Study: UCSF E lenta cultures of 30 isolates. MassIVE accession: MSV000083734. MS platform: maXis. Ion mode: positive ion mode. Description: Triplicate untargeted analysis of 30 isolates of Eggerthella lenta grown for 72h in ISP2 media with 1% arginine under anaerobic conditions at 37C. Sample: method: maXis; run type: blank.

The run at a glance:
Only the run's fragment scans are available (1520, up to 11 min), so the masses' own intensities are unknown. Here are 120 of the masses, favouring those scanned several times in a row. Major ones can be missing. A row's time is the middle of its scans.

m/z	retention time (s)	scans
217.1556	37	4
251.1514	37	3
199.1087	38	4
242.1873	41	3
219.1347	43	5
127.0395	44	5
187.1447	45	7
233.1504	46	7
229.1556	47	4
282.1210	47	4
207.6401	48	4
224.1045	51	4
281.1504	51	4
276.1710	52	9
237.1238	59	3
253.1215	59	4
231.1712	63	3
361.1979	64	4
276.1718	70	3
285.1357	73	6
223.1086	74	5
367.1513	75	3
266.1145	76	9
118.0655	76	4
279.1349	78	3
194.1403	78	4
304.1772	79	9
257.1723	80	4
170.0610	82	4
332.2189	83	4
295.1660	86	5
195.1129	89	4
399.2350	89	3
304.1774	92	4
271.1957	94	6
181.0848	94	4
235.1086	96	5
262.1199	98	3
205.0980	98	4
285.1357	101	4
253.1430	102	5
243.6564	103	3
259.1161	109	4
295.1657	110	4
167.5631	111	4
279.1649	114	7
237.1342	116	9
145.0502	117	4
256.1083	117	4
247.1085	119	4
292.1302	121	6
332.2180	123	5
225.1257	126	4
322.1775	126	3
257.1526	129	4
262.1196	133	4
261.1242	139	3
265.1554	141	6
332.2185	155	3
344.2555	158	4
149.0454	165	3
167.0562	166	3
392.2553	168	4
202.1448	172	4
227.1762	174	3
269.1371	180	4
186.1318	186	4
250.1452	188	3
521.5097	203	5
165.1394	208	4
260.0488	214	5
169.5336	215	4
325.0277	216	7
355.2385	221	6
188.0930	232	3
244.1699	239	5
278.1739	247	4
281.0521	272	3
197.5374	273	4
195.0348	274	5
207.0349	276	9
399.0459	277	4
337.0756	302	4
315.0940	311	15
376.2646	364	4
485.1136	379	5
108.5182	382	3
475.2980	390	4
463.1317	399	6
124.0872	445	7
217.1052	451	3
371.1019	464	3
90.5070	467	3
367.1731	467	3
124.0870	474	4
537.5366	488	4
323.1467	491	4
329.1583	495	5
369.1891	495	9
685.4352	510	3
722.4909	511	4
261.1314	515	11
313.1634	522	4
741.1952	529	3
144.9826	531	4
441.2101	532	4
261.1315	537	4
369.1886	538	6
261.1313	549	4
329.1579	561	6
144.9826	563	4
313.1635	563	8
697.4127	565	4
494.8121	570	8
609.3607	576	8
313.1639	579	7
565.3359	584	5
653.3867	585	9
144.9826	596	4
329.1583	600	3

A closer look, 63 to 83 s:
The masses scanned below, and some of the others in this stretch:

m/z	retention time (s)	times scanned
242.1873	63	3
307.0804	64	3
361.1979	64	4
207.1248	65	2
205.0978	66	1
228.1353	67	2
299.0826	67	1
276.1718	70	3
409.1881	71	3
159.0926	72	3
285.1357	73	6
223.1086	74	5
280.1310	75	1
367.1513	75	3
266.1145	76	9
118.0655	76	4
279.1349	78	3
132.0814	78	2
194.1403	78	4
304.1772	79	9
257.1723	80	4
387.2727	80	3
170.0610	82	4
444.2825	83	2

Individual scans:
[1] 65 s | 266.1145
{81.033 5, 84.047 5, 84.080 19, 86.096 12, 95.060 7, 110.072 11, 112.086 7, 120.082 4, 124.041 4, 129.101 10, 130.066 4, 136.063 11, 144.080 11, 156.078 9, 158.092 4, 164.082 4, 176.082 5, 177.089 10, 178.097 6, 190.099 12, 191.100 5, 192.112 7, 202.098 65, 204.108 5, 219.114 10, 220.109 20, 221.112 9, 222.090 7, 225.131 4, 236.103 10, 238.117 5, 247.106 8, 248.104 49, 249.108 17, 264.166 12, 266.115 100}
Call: Ion C12H16N3O4+, likely [M+H]+ of C12H15N3O4; structure open.
Assigned peaks: m/z 81.033 C5H5O+ loss of C7H11N3O3; m/z 84.080 C5H10N+ loss of C7H6N2O4; m/z 95.060 C5H7N2+ loss of C7H9NO4; m/z 110.072 C5H8N3+ loss of C7H8O4; m/z 120.082 C8H10N+ loss of C4H6N2O4; m/z 124.041 C6H6NO2+ loss of C6H10N2O2; m/z 130.066 C9H8N+ loss of C3H8N2O4; m/z 136.063 C7H8N2O+•; m/z 156.078 C6H10N3O2+ loss of C6H6O2; m/z 158.092 C6H12N3O2+ loss of C6H4O2; m/z 164.082 C8H10N3O+ loss of C4H6O3; m/z 176.082 C9H10N3O+ loss of C3H6O3; m/z 202.098 C11H12N3O+ loss of CH2O2 + H2O; m/z 220.109 C11H14N3O2+ loss of CH2O2; m/z 236.103 C11H14N3O3+ loss of CH2O; m/z 248.104 C12H14N3O3+ loss of H2O; m/z 266.115 C12H16N3O4+ (precursor)

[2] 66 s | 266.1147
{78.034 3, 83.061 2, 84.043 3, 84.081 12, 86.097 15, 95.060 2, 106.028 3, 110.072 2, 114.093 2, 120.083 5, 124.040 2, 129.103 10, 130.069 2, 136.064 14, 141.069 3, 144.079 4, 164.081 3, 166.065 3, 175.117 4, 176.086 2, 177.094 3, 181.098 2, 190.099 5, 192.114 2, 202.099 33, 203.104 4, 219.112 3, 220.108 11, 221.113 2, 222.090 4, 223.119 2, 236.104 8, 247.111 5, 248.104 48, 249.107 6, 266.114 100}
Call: Tentative composition C12H16N3O4+.
Assigned peaks: m/z 78.034 C5H4N+ loss of C7H12N2O4; m/z 84.081 C5H10N+ loss of C7H6N2O4; m/z 86.097 C5H12N+ loss of C7H4N2O4; m/z 95.060 C5H7N2+ loss of C7H9NO4; m/z 106.028 C6H4NO+ loss of C6H12N2O3; m/z 110.072 C5H8N3+ loss of C7H8O4; m/z 124.040 C6H6NO2+ loss of C6H10N2O2; m/z 129.103 C6H13N2O+ loss of C6H3NO3; m/z 136.064 C7H8N2O+•; m/z 181.098 C9H13N2O2+ loss of C3H3NO2; m/z 190.099 C10H12N3O+ loss of C2H4O3; m/z 192.114 C10H14N3O+ loss of C2H2O3; m/z 202.099 C11H12N3O+ loss of CH2O2 + H2O; m/z 220.108 C11H14N3O2+ loss of CH2O2; m/z 236.104 C11H14N3O3+ loss of CH2O; m/z 248.104 C12H14N3O3+ loss of H2O; m/z 266.114 C12H16N3O4+ (precursor)
Ranked candidates for C12H15N3O4 [M+H]+: O=C(O)C(Cc1cnc[nH]1)NCc1ccc(CO)o1: 0.17; none of these: 0.83

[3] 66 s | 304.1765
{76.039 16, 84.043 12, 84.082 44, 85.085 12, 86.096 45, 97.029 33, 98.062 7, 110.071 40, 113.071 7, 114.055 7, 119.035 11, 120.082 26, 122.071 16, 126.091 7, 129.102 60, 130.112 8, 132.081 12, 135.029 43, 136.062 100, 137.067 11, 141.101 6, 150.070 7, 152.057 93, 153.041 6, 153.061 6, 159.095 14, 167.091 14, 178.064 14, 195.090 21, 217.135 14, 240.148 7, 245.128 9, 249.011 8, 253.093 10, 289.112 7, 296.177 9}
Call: Tentative composition C15H22N5O2+. A better scan would help confirm this.
Assigned peaks: m/z 76.039 C2H6NO2+; m/z 84.082 C5H10N+; m/z 86.096 C5H12N+; m/z 97.029 C5H5O2+; m/z 110.071 C5H8N3+ loss of C10H14N2O2; m/z 113.071 C5H9N2O+ loss of C10H13N3O; m/z 114.055 C5H8NO2+ loss of C10H14N4; m/z 119.035 C5H3N4+ loss of C10H19NO2; m/z 120.082 C8H10N+ loss of C7H12N4O2; m/z 122.071 C6H8N3+ loss of C9H14N2O2; m/z 126.091 C7H12NO+ loss of C8H10N4O; m/z 129.102 C6H13N2O+ loss of C9H9N3O; m/z 132.081 C9H10N+ loss of C6H12N4O2; m/z 136.062 C5H6N5+ loss of C10H16O2; m/z 152.057 C5H6N5O+ loss of C10H16O; m/z 153.041 C5H5N4O2+ loss of C10H17N; m/z 217.135 C13H17N2O+ loss of C2H5N3O; m/z 240.148 C10H18N5O2+ loss of C5H4
Ranked candidates for C15H21N5O2 [M+H]+: N=C(N)NCCCC1NC(=O)C(Cc2ccccc2)NC1=O: 0.47; none of these: 0.53

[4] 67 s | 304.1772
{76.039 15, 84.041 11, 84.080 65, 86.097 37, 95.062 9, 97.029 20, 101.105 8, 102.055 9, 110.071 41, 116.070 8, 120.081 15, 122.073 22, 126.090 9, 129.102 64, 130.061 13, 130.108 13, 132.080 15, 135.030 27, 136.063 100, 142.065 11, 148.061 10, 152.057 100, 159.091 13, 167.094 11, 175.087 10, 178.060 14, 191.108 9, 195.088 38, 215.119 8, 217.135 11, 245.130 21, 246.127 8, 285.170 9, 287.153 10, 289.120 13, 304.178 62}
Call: Tentatively N=C(N)NCCCC1NC(=O)C(Cc2ccccc2)NC1=O or a related isomer (C15H21N5O2, [M+H]+). A better scan would help confirm this.
Assigned peaks: m/z 76.039 C2H6NO2+; m/z 84.080 C5H10N+; m/z 86.097 C5H12N+; m/z 95.062 C5H7N2+; m/z 97.029 C5H5O2+; m/z 102.055 C4H8NO2+; m/z 110.071 C5H8N3+ loss of C10H14N2O2; m/z 116.070 C5H10NO2+ loss of C10H12N4; m/z 120.081 C8H10N+ loss of C7H12N4O2; m/z 122.073 C8H10O+•; m/z 129.102 C6H13N2O+ loss of C9H9N3O; m/z 130.061 C4H8N3O2+ loss of C11H14N2; m/z 135.030 C5H3N4O+ loss of C10H19NO; m/z 136.063 C5H6N5+ loss of C10H16O2; m/z 142.065 C10H8N+ loss of C5H14N4O2; m/z 152.057 C5H6N5O+ loss of C10H16O; m/z 167.094 C7H11N4O+ loss of C8H11NO; m/z 175.087 C10H11N2O+ loss of C5H11N3O; m/z 191.108 C12H15O2+ loss of C3H7N5; m/z 195.088 C8H11N4O2+ loss of C7H11N; m/z 215.119 C13H15N2O+ loss of C2H7N3O; m/z 217.135 C13H17N2O+ loss of C2H5N3O; m/z 245.130 C14H17N2O2+ loss of CH5N3; m/z 304.178 C15H22N5O2+ (precursor)

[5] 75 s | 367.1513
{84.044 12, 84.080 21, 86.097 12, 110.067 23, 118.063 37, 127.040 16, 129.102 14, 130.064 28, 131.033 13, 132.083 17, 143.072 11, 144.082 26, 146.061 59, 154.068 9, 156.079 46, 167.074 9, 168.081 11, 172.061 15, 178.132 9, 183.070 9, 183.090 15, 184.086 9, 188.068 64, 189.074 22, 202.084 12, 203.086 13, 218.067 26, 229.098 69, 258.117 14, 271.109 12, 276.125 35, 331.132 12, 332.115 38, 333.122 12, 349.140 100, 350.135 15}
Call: [M+H]+ of C17H22N2O7; best candidate, uncertain: 1-beta-D-Glucopyranosyl-L-tryptophan, NC(Cc1cn(C2OC(CO)C(O)C(O)C2O)c2ccccc12)C(=O)O. Likely class: Nucleoside and nucleotide analogues.
Assigned peaks: m/z 86.097 C5H12N+; m/z 127.040 C6H7O3+; m/z 129.102 C6H13N2O+; m/z 131.033 C5H7O4+; m/z 146.061 C9H8NO+; m/z 168.081 C12H10N+ loss of C5H13NO7; m/z 172.061 C7H10NO4+ loss of C10H13NO3; m/z 183.090 C9H13NO3+•; m/z 203.086 C16H11+; m/z 218.067 C8H12NO6+ loss of C9H11NO; m/z 229.098 C13H13N2O2+ loss of C4H10O5; m/z 271.109 C15H15N2O3+; m/z 276.125 C15H18NO4+ loss of C2H5NO3; m/z 331.132 C17H19N2O5+ loss of 2 H2O; m/z 332.115 C17H18NO6+ loss of H2O + NH3; m/z 333.122 C17H19NO6+•; m/z 349.140 C17H21N2O6+ loss of H2O
Ranked candidates for C17H22N2O7 [M+H]+: 1-beta-D-Glucopyranosyl-L-tryptophan, NC(Cc1cn(C2OC(CO)C(O)C(O)C2O)c2ccccc12)C(=O)O: 0.67; Tryptophan 2-C-mannoside, NC(Cc1c(C2OC(CO)C(O)C(O)C2O)[nH]c2ccccc12)C(=O)O: 0.09; none of these: 0.24

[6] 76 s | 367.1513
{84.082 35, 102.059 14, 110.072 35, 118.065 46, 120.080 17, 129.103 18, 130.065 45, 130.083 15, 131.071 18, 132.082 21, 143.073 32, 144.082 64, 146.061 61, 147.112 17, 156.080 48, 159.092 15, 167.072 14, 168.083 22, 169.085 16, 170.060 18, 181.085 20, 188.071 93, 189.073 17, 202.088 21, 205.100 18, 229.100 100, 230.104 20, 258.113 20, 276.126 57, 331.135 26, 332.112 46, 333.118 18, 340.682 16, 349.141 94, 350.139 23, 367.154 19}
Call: Ion formula C17H23N2O7+; adduct and structure open.
Assigned peaks: m/z 84.082 C5H10N+; m/z 118.065 C8H8N+; m/z 129.103 C6H13N2O+; m/z 130.065 C9H8N+; m/z 132.082 C9H10N+; m/z 143.073 C10H9N+•; m/z 144.082 C10H10N+; m/z 146.061 C9H8NO+; m/z 159.092 C10H11N2+; m/z 167.072 C9H11O3+; m/z 170.060 C11H8NO+ loss of C6H15NO6; m/z 188.071 C11H10NO2+ loss of C6H13NO5; m/z 258.113 C15H16NO3+ loss of C2H7NO4; m/z 332.112 C17H18NO6+ loss of H2O + NH3; m/z 349.141 C17H21N2O6+ loss of H2O; m/z 367.154 C17H23N2O7+ (precursor)

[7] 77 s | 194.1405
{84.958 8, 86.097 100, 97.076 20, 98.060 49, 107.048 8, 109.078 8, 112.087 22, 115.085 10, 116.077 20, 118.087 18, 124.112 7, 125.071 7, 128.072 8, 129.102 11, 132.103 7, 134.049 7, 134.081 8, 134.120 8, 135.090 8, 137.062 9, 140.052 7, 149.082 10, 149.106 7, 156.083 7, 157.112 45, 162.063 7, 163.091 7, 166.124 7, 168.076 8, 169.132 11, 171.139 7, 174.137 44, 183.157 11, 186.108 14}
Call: Tentative composition C9H16N5+.
Assigned peaks: m/z 86.097 C5H12N+ loss of C4H4N4; m/z 97.076 C5H9N2+ loss of C4H7N3; m/z 112.087 C5H10N3+ loss of C4H6N2; m/z 149.082 C7H9N4+ loss of C2H7N

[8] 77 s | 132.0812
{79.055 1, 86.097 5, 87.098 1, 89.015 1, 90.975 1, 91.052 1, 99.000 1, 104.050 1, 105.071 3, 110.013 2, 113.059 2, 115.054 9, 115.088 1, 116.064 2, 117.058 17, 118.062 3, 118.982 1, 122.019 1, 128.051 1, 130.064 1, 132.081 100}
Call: Ion formula C9H10N+; adduct and structure open. A better scan would help confirm this.

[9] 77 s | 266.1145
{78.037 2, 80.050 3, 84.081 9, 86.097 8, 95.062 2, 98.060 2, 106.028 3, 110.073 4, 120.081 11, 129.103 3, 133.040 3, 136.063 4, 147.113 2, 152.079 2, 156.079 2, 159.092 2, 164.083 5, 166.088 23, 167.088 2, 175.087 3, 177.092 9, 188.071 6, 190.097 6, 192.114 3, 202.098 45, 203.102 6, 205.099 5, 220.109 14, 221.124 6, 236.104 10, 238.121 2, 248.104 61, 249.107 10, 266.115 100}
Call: Ion C12H16N3O4+, likely [M+H]+ of C12H15N3O4; structure open.
Assigned peaks: m/z 80.050 C5H6N+ loss of C7H10N2O4; m/z 84.081 C5H10N+ loss of C7H6N2O4; m/z 86.097 C5H12N+ loss of C7H4N2O4; m/z 106.028 C6H4NO+ loss of C6H12N2O3; m/z 120.081 C8H10N+ loss of C4H6N2O4; m/z 129.103 C6H13N2O+ loss of C6H3NO3; m/z 133.040 C7H5N2O+ loss of C5H11NO3; m/z 164.083 C8H10N3O+ loss of C4H6O3; m/z 175.087 C10H11N2O+ loss of C2H5NO3; m/z 177.092 C11H13O2+ loss of CH3N3O2; m/z 188.071 C11H10NO2+ loss of CH6N2O2; m/z 190.097 C10H12N3O+ loss of C2H4O3; m/z 192.114 C10H14N3O+ loss of C2H2O3; m/z 202.098 C11H12N3O+ loss of CH2O2 + H2O; m/z 205.099 C11H13N2O2+ loss of CH3NO2; m/z 220.109 C11H14N3O2+ loss of CH2O2; m/z 236.104 C11H14N3O3+ loss of CH2O; m/z 248.104 C12H14N3O3+ loss of H2O; m/z 266.115 C12H16N3O4+ (precursor)

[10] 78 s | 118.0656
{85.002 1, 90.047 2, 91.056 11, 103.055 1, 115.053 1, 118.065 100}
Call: Ion formula C8H8N+; adduct and structure open. A better scan would help confirm this.
Assigned peaks: m/z 90.047 C7H6+•; m/z 91.056 C7H7+ loss of HCN; m/z 118.065 C8H8N+ (precursor)

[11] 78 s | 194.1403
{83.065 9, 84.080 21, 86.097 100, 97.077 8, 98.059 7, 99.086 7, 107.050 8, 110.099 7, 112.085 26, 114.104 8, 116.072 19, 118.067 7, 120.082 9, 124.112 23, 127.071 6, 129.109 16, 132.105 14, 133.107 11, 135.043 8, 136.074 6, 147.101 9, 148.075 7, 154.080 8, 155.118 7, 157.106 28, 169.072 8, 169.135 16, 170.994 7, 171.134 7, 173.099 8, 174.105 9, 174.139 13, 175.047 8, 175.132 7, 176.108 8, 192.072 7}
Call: Tentative composition C8H20NO4+. A better scan would help confirm this.

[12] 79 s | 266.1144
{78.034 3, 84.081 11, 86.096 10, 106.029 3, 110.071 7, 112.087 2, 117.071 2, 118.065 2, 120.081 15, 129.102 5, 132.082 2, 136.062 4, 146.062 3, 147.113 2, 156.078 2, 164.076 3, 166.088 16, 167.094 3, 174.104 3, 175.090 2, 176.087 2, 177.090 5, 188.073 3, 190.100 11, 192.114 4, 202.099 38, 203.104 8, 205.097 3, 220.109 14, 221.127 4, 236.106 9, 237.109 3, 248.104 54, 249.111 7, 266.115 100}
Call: Ion C12H16N3O4+, likely [M+H]+ of C12H15N3O4; structure open.
Assigned peaks: m/z 78.034 C5H4N+ loss of C7H12N2O4; m/z 84.081 C5H10N+ loss of C7H6N2O4; m/z 86.096 C5H12N+ loss of C7H4N2O4; m/z 106.029 C6H4NO+ loss of C6H12N2O3; m/z 110.071 C5H8N3+ loss of C7H8O4; m/z 118.065 C8H8N+ loss of C4H8N2O4; m/z 120.081 C8H10N+ loss of C4H6N2O4; m/z 129.102 C6H13N2O+ loss of C6H3NO3; m/z 156.078 C6H10N3O2+ loss of C6H6O2; m/z 174.104 C10H12N3+ loss of C2H4O4; m/z 192.114 C10H14N3O+ loss of C2H2O3; m/z 202.099 C11H12N3O+ loss of CH2O2 + H2O; m/z 205.097 C11H13N2O2+ loss of CH3NO2; m/z 220.109 C11H14N3O2+ loss of CH2O2; m/z 248.104 C12H14N3O3+ loss of H2O; m/z 249.111 C12H15N3O3+•; m/z 266.115 C12H16N3O4+ (precursor)

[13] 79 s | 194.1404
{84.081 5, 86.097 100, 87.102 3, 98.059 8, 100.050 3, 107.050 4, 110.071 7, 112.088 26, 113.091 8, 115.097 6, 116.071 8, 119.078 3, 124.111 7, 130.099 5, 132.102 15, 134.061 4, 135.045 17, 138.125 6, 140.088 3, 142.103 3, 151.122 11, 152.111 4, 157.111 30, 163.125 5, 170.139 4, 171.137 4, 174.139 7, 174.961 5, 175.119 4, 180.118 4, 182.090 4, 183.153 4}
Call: Tentative composition C8H20NO4+. A better scan would help confirm this.
Assigned peaks: m/z 84.081 C5H10N+; m/z 86.097 C5H12N+ loss of C3H8O4; m/z 116.071 C5H10NO2+; m/z 132.102 C6H14NO2+ loss of C2H6O2

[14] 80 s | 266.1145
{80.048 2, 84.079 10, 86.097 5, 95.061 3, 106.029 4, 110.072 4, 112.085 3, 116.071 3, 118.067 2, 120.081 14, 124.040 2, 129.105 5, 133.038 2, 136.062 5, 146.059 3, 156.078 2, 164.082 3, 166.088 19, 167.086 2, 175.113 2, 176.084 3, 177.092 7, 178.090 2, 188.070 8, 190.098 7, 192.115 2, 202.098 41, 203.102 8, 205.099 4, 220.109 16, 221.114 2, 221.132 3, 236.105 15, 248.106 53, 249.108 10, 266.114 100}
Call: Ion C12H16N3O4+, likely [M+H]+ of C12H15N3O4; structure open.
Assigned peaks: m/z 86.097 C5H12N+ loss of C7H4N2O4; m/z 95.061 C5H7N2+ loss of C7H9NO4; m/z 106.029 C6H4NO+ loss of C6H12N2O3; m/z 110.072 C5H8N3+ loss of C7H8O4; m/z 116.071 C5H10NO2+ loss of C7H6N2O2; m/z 120.081 C8H10N+ loss of C4H6N2O4; m/z 124.040 C6H6NO2+ loss of C6H10N2O2; m/z 164.082 C8H10N3O+ loss of C4H6O3; m/z 166.088 C9H12NO2+ loss of C3H4N2O2; m/z 177.092 C11H13O2+ loss of CH3N3O2; m/z 188.070 C11H10NO2+ loss of CH6N2O2; m/z 190.098 C10H12N3O+ loss of C2H4O3; m/z 202.098 C11H12N3O+ loss of CH2O2 + H2O; m/z 205.099 C11H13N2O2+ loss of CH3NO2; m/z 220.109 C11H14N3O2+ loss of CH2O2; m/z 236.105 C11H14N3O3+ loss of CH2O; m/z 266.114 C12H16N3O4+ (precursor)

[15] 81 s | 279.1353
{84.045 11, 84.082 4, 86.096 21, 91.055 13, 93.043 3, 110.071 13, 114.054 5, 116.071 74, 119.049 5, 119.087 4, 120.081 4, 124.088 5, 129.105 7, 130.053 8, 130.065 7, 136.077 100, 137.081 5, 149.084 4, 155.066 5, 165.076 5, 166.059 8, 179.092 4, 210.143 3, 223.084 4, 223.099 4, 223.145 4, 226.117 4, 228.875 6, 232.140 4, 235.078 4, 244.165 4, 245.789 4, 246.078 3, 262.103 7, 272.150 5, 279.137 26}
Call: [M+H]+ of C14H18N2O4; probably tyrosyl-proline, NC(Cc1ccc(O)cc1)C(=O)N1CCCC1C(=O)O or a near isomer.
Assigned peaks: m/z 84.045 C4H6NO+ loss of C10H13NO3; m/z 86.096 C5H12N+ loss of C9H7NO4; m/z 91.055 C7H7+ loss of C7H12N2O4; m/z 116.071 C5H10NO2+ loss of C9H9NO2; m/z 119.049 C8H7O+ loss of C6H12N2O3; m/z 120.081 C8H10N+ loss of C6H9NO4; m/z 130.065 C9H8N+ loss of C5H11NO4; m/z 136.077 C8H10NO+ loss of C6H9NO3; m/z 223.145 C12H19N2O2+ loss of C2O2; m/z 279.137 C14H19N2O4+ (precursor)
Ranked candidates for C14H18N2O4 [M+H]+: tyrosyl-proline, NC(Cc1ccc(O)cc1)C(=O)N1CCCC1C(=O)O: 0.43; none of these: 0.57

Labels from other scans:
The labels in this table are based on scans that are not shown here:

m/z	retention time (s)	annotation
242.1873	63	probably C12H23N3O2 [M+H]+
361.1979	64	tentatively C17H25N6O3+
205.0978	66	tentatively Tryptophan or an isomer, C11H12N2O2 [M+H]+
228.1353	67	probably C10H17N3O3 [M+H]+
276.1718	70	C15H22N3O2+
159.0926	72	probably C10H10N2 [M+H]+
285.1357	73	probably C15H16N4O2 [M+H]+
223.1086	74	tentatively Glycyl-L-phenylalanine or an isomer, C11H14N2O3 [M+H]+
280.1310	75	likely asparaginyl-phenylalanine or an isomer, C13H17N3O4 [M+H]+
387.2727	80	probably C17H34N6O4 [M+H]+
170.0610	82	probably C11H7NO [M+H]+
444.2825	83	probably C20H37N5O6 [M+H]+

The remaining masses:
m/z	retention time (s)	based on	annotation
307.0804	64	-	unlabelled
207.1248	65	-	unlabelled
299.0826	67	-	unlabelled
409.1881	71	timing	probably [2M+H]+ of the molecule that gives 205.0978 (tentatively Tryptophan or an isomer)
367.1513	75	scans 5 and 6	tentatively 1-beta-D-Glucopyranosyl-L-tryptophan, C17H22N2O7 [M+H]+
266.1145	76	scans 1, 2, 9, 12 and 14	probably C12H15N3O4 [M+H]+
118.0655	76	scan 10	probably C8H8N+
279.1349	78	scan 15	likely tyrosyl-proline or an isomer, C14H18N2O4 [M+H]+
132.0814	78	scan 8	probably C9H10N+
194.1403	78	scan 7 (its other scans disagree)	tentatively C9H16N5+
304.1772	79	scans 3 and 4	tentatively N=C(N)NCCCC1NC(=O)C(Cc2ccccc2)NC1=O or an isomer, C15H21N5O2 [M+H]+
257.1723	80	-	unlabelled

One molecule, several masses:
- At 66 s, 2 masses probably come from one molecule, tentatively Tryptophan or an isomer (C11H12N2O2): 205.0978 [M+H]+ and 409.1881 [2M+H]+.